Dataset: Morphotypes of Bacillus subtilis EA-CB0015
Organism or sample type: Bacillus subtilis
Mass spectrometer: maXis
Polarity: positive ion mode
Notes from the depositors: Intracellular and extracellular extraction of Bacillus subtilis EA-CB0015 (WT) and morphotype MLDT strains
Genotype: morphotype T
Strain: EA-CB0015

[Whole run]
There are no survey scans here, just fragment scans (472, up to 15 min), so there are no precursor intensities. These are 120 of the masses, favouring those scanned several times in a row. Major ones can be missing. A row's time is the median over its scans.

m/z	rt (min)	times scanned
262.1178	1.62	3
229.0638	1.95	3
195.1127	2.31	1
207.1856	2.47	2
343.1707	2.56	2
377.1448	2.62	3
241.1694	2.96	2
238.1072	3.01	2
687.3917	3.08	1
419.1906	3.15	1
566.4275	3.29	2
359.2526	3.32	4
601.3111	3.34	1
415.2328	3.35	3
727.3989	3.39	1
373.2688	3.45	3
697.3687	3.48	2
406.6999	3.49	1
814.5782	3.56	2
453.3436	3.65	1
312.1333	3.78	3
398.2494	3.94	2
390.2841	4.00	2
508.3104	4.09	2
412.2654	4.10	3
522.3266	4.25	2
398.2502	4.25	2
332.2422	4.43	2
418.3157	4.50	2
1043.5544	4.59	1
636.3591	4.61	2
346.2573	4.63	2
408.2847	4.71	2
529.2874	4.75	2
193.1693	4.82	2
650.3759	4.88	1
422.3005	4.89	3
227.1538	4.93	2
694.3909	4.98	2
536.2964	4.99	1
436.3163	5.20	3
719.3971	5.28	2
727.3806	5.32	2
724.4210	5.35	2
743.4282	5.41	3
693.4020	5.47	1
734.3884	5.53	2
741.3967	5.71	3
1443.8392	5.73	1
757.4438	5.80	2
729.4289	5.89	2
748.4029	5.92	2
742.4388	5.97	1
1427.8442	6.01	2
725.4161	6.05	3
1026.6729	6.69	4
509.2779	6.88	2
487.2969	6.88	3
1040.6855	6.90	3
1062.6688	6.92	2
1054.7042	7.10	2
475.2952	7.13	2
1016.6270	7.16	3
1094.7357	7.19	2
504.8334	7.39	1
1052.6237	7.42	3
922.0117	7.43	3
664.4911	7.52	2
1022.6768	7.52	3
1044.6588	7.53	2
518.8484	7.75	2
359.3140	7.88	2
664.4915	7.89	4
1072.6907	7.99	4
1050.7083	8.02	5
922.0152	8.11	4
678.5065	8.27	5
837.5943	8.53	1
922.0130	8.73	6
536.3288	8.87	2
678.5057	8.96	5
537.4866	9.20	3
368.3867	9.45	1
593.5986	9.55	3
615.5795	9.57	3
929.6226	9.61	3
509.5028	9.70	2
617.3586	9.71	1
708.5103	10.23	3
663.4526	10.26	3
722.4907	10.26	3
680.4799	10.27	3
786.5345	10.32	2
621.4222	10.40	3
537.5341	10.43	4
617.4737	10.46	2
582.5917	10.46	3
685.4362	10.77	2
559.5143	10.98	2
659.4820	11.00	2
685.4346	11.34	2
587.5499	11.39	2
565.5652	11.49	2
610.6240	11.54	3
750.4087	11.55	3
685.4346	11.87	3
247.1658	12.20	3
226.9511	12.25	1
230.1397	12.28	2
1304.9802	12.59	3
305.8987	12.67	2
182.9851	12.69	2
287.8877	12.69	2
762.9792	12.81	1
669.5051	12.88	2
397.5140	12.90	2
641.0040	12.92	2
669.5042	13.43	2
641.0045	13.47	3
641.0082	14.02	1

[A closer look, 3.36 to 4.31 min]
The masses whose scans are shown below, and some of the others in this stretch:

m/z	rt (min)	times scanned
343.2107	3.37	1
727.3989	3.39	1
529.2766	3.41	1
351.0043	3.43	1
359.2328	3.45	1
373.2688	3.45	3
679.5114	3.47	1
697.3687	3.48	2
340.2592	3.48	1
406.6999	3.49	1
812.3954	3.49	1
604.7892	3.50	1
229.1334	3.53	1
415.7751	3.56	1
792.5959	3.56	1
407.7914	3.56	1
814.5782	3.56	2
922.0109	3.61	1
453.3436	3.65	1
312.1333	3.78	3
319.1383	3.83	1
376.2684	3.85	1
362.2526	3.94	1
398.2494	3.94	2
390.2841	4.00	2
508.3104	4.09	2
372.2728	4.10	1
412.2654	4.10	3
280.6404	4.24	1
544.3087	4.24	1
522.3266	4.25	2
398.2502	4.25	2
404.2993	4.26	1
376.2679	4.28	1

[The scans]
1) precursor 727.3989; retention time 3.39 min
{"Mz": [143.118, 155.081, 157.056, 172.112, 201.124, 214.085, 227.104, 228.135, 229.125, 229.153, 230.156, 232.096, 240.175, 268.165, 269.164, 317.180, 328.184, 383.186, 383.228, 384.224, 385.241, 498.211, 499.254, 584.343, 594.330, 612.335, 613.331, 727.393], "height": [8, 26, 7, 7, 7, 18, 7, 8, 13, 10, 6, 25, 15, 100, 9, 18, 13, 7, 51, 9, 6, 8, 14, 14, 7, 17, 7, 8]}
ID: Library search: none. No formula scored well.

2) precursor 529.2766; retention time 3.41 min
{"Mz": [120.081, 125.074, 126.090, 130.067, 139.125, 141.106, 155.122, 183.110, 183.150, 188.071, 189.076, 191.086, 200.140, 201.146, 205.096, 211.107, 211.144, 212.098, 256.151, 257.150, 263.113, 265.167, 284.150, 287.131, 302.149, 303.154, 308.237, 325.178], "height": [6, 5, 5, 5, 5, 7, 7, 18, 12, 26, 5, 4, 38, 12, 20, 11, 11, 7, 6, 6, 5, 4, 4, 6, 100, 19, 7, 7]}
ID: C26H37N6O6+; most likely C26H36N6O6 as [M+H]+. No structure assigned. Estimated probability 0.93.
Assigned peaks: 120.081 C8H10N+; 130.067 C9H8N+; 139.125 C8H15N2+; 183.110 C4H15N4O4+; 183.150 C10H19N2O+; 188.071 C11H10NO2+; 191.086 C15H11+; 200.140 C9H18N3O2+; 211.144 C11H19N2O2+; 256.151 C8H22N3O6+
Structure candidates for C26H36N6O6 [M+H]+, most likely first: CCC(C)C(NC(=O)C(N)CC(N)=O)C(=O)N1CCCC1C(=O)NC(Cc1c[nH]c2ccccc12)C(=O)O (in silico) 14%; CC(C)CC(NC(=O)C(N)CC(N)=O)C(=O)N1CCCC1C(=O)NC(Cc1c[nH]c2ccccc12)C(=O)O (in silico) 4%; not listed 82%

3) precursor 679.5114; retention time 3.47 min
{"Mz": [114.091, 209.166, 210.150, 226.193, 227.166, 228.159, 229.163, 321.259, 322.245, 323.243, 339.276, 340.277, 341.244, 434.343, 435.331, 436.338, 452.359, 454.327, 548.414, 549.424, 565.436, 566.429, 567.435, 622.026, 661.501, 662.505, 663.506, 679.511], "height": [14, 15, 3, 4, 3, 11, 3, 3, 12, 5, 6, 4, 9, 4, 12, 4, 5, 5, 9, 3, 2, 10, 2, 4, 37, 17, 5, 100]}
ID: Best ion formula, uncertain: C36H67N6O6+. Estimated probability 0.81.
Assigned peaks: 114.091 C6H12NO+; 209.166 C12H21N2O+; 210.150 C12H20NO2+; 226.193 C12H24N3O+; 227.166 C13H23O3+; 228.159 C12H22NO3+; 322.245 C13H32N5O4+; 339.276 C18H35N4O2+; 340.277 C22H34N3+; 436.338 C21H46N3O6+; 452.359 C24H46N5O3+; 454.327 C24H44N3O5+; 548.414 C30H54N5O4+; 549.424 C32H57N2O5+; 565.436 C31H57N4O5+; 661.501 C36H65N6O5+ (loss of H2O); 679.511 C36H67N6O6+ (precursor)

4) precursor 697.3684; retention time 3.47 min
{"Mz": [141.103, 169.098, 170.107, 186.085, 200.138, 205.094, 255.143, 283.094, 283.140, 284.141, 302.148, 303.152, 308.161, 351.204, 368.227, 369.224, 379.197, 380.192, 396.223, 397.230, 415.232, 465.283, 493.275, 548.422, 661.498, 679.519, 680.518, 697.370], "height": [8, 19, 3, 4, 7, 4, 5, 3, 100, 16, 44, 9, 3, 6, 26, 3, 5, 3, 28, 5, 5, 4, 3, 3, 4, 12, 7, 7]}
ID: C34H49N8O8+; most likely C34H48N8O8 as [M+H]+. No structure assigned. Estimated probability 0.97. Likely class: Polypeptides.
Assigned peaks: 141.103 C7H13N2O+; 169.098 C8H13N2O2+; 697.370 C34H49N8O8+ (precursor)
Structure candidates for C34H48N8O8 [M+H]+, most likely first: CCC(C)C(NC(=O)C(CC(N)=O)NC(=O)C(C)NC(=O)C1CCCN1)C(=O)N1CCCC1C(=O)NC(Cc1c[nH]c2ccccc12)C(=O)O (in silico) 17%; not listed 83%

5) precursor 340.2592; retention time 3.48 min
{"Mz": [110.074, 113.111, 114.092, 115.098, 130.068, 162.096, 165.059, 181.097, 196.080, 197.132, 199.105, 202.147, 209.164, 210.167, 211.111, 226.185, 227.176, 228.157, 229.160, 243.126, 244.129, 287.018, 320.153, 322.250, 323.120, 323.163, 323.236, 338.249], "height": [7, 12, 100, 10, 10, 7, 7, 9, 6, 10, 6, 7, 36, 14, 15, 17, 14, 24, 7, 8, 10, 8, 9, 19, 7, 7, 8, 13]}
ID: Best ion formula, uncertain: C18H34N3O3+. Estimated probability 0.83.
Assigned peaks: 114.092 C6H12NO+; 181.097 C9H13N2O2+; 197.132 C15H17+; 209.164 C12H21N2O+; 227.176 C12H23N2O2+; 322.250 C18H32N3O2+ (loss of H2O); 323.236 C18H31N2O3+ (loss of NH3)
Structure candidates for C18H33N3O3 [M+H]+, most likely first: O=C1CCCCCNC(=O)CCCCCNC(=O)CCCCCN1 19%; not listed 81%

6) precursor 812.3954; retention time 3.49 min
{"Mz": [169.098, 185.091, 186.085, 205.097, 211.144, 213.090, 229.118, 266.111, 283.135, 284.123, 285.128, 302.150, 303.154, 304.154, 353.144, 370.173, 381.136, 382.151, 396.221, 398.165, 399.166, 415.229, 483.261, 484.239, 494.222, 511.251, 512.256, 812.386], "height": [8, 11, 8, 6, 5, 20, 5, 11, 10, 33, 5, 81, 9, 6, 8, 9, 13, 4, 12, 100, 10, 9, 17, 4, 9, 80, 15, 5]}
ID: C38H54N9O11+; most likely C38H53N9O11 as [M+H]+. No structure assigned. Estimated probability 0.76.
Assigned peaks: 169.098 C8H13N2O2+; 205.097 C11H13N2O2+

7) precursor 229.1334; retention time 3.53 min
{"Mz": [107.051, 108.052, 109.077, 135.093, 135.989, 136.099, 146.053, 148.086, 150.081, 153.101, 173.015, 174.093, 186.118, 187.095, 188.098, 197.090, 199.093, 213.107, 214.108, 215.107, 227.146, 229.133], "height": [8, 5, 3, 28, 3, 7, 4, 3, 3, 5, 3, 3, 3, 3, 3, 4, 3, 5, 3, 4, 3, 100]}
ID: C14H17N2O+; most likely C14H16N2O as [M+H]+. No structure assigned.

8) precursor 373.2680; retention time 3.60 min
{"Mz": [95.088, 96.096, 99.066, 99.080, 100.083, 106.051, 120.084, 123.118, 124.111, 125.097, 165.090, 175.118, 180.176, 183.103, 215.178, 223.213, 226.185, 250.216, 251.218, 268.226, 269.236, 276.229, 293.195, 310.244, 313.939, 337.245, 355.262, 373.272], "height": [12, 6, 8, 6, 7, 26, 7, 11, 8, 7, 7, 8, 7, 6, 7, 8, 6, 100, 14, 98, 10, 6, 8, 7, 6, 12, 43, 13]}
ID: Best ion formula, uncertain: C19H37N2O5+. A better scan would help confirm this. Estimated probability 0.69.
Assigned peaks: 99.080 C6H11O+; 106.051 C3H8NO3+; 123.118 C9H15+; 124.111 C8H14N+; 125.097 C8H13O+; 180.176 C12H22N+; 183.103 C10H15O3+; 215.178 C11H23N2O2+; 250.216 C16H28NO+; 268.226 C16H30NO2+; 355.262 C19H35N2O4+ (loss of H2O); 373.272 C19H37N2O5+ (precursor)
Structure candidates for C19H36N2O5 [M+H]+, most likely first: Lipoxamycin, CC(C)CCCC(=O)CCCCCCC(=O)CCN(O)C(=O)C(N)CO 24%; CCCCCCCCCCCCCC(=O)NCC(=O)NC(CO)C(=O)O 9%; 2-amino-N-(3,10-dioxohexadecyl)-N,3-dihydroxypropanamide, CCCCCCC(=O)CCCCCCC(=O)CCN(O)C(=O)C(N)CO 3%; not listed 64%

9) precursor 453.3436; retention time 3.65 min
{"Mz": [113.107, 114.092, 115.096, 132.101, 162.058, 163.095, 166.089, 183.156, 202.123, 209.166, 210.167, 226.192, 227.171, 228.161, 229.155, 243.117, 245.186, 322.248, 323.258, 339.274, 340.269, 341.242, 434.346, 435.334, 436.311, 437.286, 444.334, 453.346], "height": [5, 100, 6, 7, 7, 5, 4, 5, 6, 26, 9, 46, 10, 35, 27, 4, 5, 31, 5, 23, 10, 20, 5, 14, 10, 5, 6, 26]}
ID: Tentatively O=C1CCCCCNC(=O)CCCCCNC(=O)CCCCCNC(=O)CCCCCN1 (C24H44N4O4, [M+H]+). A better scan would help confirm this. Estimated probability 0.50.
Assigned peaks: 113.107 C6H13N2+; 114.092 C6H12NO+; 202.123 C13H16NO+; 209.166 C12H21N2O+; 226.192 C12H24N3O+; 228.161 C12H22NO3+; 229.155 C11H21N2O3+; 243.117 C19H15+; 245.186 C12H25N2O3+; 322.248 C18H32N3O2+; 323.258 C20H35O3+; 339.274 C18H35N4O2+; 341.242 C18H33N2O4+; 435.334 C24H43N4O3+ (loss of H2O); 453.346 C24H45N4O4+ (precursor)
Structure candidates for C24H44N4O4 [M+H]+, most likely first: O=C1CCCCCNC(=O)CCCCCNC(=O)CCCCCNC(=O)CCCCCN1 50%; not listed 50%

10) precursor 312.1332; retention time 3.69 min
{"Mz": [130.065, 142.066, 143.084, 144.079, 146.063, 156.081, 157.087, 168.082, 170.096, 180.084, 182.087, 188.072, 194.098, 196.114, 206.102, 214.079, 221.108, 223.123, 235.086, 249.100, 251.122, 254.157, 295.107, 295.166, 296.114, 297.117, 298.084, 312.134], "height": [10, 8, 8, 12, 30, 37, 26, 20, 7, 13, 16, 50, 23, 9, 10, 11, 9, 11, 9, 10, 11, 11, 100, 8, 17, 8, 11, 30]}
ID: Best ion formula, uncertain: C17H18N3O3+. Estimated probability 0.68.
Assigned peaks: 130.065 C9H8N+; 142.066 C10H8N+; 156.081 C11H10N+; 157.087 C8H13O3+; 168.082 C12H10N+; 170.096 C12H12N+; 188.072 C11H10NO2+; 194.098 C14H12N+; 196.114 C14H14N+; 221.108 C15H13N2+ (loss of C2H5NO3); 223.123 C15H15N2+ (loss of C2H3NO3); 235.086 C15H11N2O+ (loss of C2H7NO2); 295.107 C17H15N2O3+ (loss of NH3); 312.134 C17H18N3O3+ (precursor)

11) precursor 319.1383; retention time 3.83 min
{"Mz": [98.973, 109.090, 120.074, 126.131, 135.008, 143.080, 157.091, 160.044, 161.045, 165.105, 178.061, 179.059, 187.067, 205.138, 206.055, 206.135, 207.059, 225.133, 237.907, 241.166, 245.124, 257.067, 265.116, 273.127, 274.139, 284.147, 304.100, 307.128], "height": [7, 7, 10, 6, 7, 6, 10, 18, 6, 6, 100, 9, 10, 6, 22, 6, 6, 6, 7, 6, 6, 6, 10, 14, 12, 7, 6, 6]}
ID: C15H19N4O4+; most likely C15H18N4O4 as [M+H]+. No structure assigned. Estimated probability 0.91. Likely class: Carboxylic acids and derivatives. A better scan would help confirm this.
Assigned peaks: 178.061 C8H8N3O2+; 179.059 C12H7N2+; 206.055 C9H8N3O3+; 257.067 C12H9N4O3+

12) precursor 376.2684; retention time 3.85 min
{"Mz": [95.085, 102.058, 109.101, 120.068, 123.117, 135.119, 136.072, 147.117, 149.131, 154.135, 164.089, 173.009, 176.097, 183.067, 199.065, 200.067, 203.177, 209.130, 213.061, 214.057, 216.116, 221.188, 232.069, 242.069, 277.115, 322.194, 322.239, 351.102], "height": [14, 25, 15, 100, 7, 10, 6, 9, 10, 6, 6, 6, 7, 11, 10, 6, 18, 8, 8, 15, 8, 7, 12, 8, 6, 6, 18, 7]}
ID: The ion is C19H38NO6+. A better scan would help confirm this. Some main peaks are unassigned, so the spectrum may be mixed.

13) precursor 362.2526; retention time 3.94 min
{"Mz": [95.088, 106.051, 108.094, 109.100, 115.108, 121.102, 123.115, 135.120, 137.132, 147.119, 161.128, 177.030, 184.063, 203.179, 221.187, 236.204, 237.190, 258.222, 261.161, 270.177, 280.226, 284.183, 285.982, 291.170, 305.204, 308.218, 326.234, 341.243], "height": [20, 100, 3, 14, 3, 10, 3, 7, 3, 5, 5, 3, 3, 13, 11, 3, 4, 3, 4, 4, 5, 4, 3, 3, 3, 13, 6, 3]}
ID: Best ion formula, uncertain: C18H36NO6+. A better scan would help confirm this. Estimated probability 0.89.
Assigned peaks: 106.051 C3H8NO3+; 109.100 C8H13+; 121.102 C9H13+; 147.119 C11H15+; 203.179 C15H23+; 280.226 C17H30NO2+; 326.234 C18H32NO4+ (loss of 2 H2O)
Structure candidates for C18H35NO6 [M+H]+, most likely first: Broussonetine F, O=C(CCCCO)CCCCCCCC(O)C1NC(CO)C(O)C1O 11%; Broussonetine E, O=C(CCCO)CCCCCCCCC(O)C1NC(CO)C(O)C1O 3%; not listed 86%

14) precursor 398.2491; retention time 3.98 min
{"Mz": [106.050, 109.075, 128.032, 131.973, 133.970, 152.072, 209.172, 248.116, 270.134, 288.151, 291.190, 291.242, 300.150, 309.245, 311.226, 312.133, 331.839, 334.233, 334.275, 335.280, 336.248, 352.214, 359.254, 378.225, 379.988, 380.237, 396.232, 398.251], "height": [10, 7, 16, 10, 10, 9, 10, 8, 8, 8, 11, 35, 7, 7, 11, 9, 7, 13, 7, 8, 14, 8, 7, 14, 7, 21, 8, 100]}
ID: Best ion formula, uncertain: C19H37NNaO6+. This ion alone may not settle the call.

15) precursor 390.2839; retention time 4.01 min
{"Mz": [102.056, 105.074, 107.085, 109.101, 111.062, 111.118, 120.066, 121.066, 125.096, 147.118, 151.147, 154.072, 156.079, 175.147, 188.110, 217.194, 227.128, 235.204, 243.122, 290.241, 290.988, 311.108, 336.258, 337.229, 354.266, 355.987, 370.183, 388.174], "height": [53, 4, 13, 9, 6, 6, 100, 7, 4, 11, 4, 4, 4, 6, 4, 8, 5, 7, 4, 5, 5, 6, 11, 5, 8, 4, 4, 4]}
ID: C20H40NO6+; most likely C20H39NO6 as [M+H]+. No structure assigned. Estimated probability 0.81.
Assigned peaks: 102.056 C4H8NO2+; 107.085 C8H11+; 109.101 C8H13+; 111.118 C8H15+; 120.066 C4H10NO3+; 121.066 C8H9O+; 125.096 C8H13O+; 147.118 C11H15+; 154.072 C4H12NO5+; 175.147 C13H19+; 354.266 C20H36NO4+ (loss of 2 H2O)

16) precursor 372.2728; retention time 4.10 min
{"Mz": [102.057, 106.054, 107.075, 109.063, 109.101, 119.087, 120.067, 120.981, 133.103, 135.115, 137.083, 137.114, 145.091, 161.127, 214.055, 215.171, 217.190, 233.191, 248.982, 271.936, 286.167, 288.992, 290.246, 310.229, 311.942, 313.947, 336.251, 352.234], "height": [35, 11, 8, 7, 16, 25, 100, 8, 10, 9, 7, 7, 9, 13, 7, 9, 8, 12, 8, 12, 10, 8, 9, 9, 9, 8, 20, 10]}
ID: Best ion formula, uncertain: C20H38NO5+. Estimated probability 0.59.
Assigned peaks: 109.101 C8H13+; 119.087 C9H11+; 120.067 C4H10NO3+; 137.083 C5H13O4+; 286.167 C14H24NO5+ (loss of C6H14); 336.251 C20H34NO3+ (loss of 2 H2O)

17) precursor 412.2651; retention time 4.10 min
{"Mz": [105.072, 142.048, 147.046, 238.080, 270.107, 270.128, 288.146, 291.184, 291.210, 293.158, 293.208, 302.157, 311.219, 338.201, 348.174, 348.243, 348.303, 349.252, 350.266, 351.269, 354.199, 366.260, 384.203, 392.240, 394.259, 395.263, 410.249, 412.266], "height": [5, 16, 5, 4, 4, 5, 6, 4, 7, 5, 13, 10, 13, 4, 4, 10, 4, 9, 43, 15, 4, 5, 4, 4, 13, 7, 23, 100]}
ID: C20H39NNaO6+; most likely C20H39NO6 as [M+Na]+. No structure assigned. This ion alone may not settle the call. Estimated probability 0.72.
Assigned peaks: 142.048 C4H9NNaO3+; 147.046 C9H7O2+; 293.208 C16H30NaO3+; 302.157 C12H25NNaO6+; 311.219 C16H32NaO4+; 350.266 C19H37NNaO3+ (loss of CH2O3); 366.260 C19H37NNaO4+ (loss of CH2O2); 394.259 C20H37NNaO5+ (loss of H2O); 412.266 C20H39NNaO6+ (precursor)

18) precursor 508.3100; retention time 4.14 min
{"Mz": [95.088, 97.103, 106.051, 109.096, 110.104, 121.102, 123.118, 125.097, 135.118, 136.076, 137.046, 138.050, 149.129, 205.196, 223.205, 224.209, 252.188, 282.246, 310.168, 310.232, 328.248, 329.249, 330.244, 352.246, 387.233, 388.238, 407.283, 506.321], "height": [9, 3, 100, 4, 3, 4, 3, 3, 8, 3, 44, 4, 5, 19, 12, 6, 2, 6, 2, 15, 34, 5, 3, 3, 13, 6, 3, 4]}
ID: Best ion formula, uncertain: C24H46NO10+. A better scan would help confirm this. Estimated probability 0.82.
Assigned peaks: 106.051 C3H8NO3+; 121.102 C9H13+; 135.118 C10H15+; 137.046 C4H9O5+; 205.196 C15H25+; 223.205 C15H27O+; 282.246 C17H32NO2+; 328.248 C18H34NO4+
Structure candidates for C24H45NO10 [M+H]+, most likely first: Broussonetine A, O=C(CCCO)CCCCCCCCCC1NC(CO)C(O)C1OC1OC(CO)C(O)C(O)C1O 14%; Broussonetine B, O=C(CCCCO)CCCCCCCCC1NC(CO)C(O)C1OC1OC(CO)C(O)C(O)C1O 13%; O=C(O)CC(CCCCCCCCCC1CCC(O)C(CO)N1)OC1OC(CO)C(O)C(O)C1O 3%; not listed 70%

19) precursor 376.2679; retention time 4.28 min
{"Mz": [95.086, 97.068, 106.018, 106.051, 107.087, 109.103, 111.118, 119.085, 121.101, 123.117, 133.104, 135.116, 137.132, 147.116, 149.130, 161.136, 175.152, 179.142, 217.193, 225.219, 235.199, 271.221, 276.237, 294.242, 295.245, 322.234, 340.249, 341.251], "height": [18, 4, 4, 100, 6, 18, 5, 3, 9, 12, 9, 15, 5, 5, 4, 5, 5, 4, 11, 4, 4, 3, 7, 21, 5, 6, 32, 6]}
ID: C19H38NO6+; most likely C19H37NO6 as [M+H]+. No structure assigned. Estimated probability 0.96.
Assigned peaks: 95.086 C7H11+; 106.051 C3H8NO3+; 107.087 C8H11+; 109.103 C8H13+; 111.118 C8H15+; 121.101 C9H13+; 123.117 C9H15+; 135.116 C10H15+; 137.132 C10H17+; 147.116 C11H15+; 179.142 C12H19O+; 294.242 C18H32NO2+; 340.249 C19H34NO4+ (loss of 2 H2O)
Structure candidates for C19H37NO6 [M+H]+, most likely first: O=C(CCCCCCCC(O)CCCCCCCO)NC(CO)C(=O)O (in silico) 7%; O=C(CCCCCCCCC(O)CCCCCCO)NC(CO)C(=O)O (in silico) 7%; not listed 86%

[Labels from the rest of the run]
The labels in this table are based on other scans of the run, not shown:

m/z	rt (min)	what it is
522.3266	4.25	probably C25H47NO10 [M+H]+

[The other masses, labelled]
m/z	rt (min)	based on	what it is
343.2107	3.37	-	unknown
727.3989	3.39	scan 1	unknown
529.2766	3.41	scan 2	probably C26H36N6O6 [M+H]+
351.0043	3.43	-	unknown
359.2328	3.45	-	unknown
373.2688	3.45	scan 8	tentatively C19H37N2O5+
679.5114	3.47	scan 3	tentatively C36H67N6O6+
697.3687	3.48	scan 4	probably C34H48N8O8 [M+H]+
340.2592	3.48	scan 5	tentatively C18H34N3O3+
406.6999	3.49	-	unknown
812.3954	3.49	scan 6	probably C38H53N9O11 [M+H]+
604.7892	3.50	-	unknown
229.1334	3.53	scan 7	probably C14H16N2O [M+H]+
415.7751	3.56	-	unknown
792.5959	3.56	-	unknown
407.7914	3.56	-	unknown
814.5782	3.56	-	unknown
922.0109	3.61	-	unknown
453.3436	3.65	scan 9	tentatively O=C1CCCCCNC(=O)CCCCCNC(=O)CCCCCNC(=O)CCCCCN1, C24H44N4O4 [M+H]+, usually a lab contaminant
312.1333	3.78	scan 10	tentatively C17H18N3O3+
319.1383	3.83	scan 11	probably C15H18N4O4 [M+H]+
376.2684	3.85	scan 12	probably C19H38NO6+ (the spectrum may be mixed)
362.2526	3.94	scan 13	tentatively C18H36NO6+
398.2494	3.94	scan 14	tentatively C19H37NNaO6+
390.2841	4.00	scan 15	probably C20H39NO6 [M+H]+
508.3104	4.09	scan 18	tentatively C24H46NO10+
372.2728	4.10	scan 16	tentatively C20H38NO5+
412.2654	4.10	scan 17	probably C20H39NO6 [M+Na]+
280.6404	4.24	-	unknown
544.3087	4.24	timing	probably [M+Na]+ of the molecule that gives 522.3266 (C25H47NO10)
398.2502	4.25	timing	probably [M+Na]+ of the molecule that gives 376.2679 (C19H37NO6)
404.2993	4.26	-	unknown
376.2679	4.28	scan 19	probably C19H37NO6 [M+H]+

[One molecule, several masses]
- At 4.25 min, 2 masses probably come from one molecule, C25H47NO10: 522.3266 [M+H]+ and 544.3087 [M+Na]+.
- At 4.28 min, 2 masses probably come from one molecule, C19H37NO6: 376.2679 [M+H]+ and 398.2502 [M+Na]+.